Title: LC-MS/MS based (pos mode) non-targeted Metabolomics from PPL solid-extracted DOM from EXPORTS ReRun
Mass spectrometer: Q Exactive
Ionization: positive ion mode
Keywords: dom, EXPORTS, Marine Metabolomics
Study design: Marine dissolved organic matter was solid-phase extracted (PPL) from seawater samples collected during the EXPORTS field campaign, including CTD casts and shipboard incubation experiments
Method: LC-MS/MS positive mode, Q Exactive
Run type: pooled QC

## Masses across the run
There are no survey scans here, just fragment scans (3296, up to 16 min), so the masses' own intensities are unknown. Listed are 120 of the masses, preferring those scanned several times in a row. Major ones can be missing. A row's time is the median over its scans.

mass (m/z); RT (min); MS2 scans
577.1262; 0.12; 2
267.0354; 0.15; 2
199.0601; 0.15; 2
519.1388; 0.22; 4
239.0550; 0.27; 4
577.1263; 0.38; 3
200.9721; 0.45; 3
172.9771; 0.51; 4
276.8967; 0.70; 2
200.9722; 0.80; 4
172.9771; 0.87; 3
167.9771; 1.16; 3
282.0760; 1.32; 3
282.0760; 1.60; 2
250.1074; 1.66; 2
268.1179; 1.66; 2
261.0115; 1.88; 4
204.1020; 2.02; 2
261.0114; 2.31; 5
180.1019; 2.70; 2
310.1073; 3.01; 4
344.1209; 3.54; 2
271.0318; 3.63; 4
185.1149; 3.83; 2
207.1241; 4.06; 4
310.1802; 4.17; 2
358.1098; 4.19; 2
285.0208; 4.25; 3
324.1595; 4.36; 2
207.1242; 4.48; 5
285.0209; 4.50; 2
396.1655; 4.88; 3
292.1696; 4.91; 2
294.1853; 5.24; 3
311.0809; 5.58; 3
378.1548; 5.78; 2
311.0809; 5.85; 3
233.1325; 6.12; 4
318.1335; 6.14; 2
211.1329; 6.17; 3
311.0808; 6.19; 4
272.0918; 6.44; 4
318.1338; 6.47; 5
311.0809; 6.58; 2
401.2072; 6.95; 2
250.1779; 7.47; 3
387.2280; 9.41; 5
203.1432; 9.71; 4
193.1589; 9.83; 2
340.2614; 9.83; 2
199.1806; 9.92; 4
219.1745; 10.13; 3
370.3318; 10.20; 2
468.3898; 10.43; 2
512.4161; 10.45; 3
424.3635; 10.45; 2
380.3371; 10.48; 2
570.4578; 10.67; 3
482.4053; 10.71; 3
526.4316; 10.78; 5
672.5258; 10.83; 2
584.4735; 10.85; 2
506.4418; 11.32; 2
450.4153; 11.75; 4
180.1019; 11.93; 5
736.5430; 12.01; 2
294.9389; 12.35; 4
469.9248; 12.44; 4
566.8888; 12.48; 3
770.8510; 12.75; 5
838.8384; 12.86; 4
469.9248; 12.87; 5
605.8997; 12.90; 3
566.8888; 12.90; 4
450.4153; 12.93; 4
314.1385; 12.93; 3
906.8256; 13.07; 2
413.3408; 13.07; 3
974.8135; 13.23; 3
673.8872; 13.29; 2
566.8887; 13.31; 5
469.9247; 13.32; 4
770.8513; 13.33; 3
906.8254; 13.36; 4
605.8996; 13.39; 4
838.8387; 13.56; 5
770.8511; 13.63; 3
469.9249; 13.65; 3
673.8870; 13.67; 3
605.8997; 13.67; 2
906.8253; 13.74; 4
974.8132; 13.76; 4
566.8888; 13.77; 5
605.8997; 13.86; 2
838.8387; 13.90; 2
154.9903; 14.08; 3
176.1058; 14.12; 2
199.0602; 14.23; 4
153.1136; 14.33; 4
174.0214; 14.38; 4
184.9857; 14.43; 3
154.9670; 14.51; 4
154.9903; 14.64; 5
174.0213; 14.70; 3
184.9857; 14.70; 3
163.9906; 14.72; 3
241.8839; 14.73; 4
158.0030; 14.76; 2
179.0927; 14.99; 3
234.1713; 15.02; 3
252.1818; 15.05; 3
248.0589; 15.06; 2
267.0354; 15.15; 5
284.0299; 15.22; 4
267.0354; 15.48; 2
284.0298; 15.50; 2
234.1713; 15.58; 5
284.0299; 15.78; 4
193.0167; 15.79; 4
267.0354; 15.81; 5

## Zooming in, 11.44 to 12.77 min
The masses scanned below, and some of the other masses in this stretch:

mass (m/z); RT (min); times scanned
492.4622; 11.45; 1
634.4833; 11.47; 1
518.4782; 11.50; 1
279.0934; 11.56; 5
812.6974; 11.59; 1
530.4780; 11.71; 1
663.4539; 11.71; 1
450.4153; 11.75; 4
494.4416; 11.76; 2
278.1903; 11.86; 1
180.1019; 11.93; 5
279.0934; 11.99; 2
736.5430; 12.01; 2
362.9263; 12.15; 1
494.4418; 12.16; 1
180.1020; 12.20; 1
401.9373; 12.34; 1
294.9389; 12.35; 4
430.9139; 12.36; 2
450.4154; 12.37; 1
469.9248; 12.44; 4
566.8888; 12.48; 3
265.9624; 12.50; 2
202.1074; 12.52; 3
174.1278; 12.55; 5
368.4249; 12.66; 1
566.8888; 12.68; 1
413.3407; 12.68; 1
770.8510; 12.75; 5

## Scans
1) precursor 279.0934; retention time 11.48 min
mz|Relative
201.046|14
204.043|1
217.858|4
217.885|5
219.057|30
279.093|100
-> Tentative composition C18H16OP+. This scan alone may not settle the call.

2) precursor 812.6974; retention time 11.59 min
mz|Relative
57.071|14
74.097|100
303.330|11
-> No confident match or formula.

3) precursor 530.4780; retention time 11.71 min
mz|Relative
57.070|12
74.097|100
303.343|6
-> The ion is C31H64NO5+.

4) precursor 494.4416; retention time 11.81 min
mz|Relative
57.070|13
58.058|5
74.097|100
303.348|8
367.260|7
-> Unassigned.

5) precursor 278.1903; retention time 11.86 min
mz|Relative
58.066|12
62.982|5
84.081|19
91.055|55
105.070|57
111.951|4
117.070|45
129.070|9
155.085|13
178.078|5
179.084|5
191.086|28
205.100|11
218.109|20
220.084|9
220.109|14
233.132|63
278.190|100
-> The ion is C20H24N+. Likely class: Dibenzocycloheptenes.

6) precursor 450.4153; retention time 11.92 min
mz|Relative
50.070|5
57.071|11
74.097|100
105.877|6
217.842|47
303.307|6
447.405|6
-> Unassigned.

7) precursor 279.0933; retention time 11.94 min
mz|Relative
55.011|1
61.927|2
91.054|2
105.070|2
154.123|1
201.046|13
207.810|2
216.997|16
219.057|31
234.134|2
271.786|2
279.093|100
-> Tentative composition C18H16OP+.

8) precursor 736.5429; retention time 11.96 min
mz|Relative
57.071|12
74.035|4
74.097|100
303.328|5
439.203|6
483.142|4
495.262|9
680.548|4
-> No confident match or formula.

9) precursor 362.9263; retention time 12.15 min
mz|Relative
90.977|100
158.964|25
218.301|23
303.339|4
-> Likely salt cluster ion. This scan alone may not settle the call.

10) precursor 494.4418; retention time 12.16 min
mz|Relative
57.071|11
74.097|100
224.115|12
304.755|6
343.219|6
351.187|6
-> Unknown.

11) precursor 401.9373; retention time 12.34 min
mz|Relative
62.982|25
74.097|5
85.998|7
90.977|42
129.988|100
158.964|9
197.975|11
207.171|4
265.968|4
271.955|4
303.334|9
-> Likely inorganic or metal-containing ion.

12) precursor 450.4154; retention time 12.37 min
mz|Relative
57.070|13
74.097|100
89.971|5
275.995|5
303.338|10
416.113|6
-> No confident match or formula.

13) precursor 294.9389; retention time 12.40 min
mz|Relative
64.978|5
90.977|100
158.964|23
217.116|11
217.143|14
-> Likely salt cluster ion.

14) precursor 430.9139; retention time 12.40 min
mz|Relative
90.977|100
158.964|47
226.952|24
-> Likely salt cluster ion.

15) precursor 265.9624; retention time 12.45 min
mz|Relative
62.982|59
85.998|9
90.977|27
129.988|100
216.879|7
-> Likely inorganic or metal-containing ion.

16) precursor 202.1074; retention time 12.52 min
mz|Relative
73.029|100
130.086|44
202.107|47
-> The ion is C9H16NO4+. Likely class: Carboxylic acids and derivatives.

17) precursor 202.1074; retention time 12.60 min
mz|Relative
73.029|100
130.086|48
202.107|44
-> Fragments: 130.086 C6H12NO2+, 73.029 C3H5O2+. The ion is C9H16NO4+. Likely class: Carboxylic acids and derivatives.

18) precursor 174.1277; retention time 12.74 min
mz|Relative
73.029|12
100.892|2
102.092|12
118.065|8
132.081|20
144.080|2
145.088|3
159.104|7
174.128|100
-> Tentative composition C12H16N+. This spectrum alone may not be enough to confirm it.
Ranked candidates for C12H15N [M+H]+: 2,2,4-Trimethyl-1,2-dihydroquinoline, CC1=CC(C)(C)Nc2ccccc21, p=0.55; none of these, p=0.45

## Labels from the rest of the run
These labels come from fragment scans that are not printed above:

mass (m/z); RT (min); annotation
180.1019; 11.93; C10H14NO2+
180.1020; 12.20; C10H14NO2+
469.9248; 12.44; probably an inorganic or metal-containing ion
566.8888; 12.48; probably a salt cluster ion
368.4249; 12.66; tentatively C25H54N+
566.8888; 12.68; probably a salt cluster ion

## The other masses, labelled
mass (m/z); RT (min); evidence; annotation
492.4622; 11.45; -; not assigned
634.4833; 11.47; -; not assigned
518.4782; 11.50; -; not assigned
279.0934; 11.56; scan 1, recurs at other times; tentatively C18H16OP+ (perhaps background, or a peak's tail)
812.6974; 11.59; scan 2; not assigned
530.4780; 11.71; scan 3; C31H64NO5+
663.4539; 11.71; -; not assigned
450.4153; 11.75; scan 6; not assigned
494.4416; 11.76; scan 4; not assigned
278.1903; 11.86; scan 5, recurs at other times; C20H24N+ (perhaps background, or a peak's tail)
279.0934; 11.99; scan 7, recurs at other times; tentatively C18H16OP+ (perhaps background, or a peak's tail)
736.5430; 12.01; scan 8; not assigned
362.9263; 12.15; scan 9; probably a salt cluster ion
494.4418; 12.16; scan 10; not assigned
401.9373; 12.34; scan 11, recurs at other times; probably an inorganic or metal-containing ion (perhaps background, or a peak's tail)
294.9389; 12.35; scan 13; probably a salt cluster ion
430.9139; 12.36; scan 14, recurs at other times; probably a salt cluster ion (perhaps background, or a peak's tail)
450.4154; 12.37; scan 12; not assigned
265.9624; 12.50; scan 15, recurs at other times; probably an inorganic or metal-containing ion (perhaps background, or a peak's tail)
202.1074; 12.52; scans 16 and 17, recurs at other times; C9H16NO4+ (perhaps background, or a peak's tail)
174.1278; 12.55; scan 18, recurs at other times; tentatively C12H16N+ (perhaps background, or a peak's tail)
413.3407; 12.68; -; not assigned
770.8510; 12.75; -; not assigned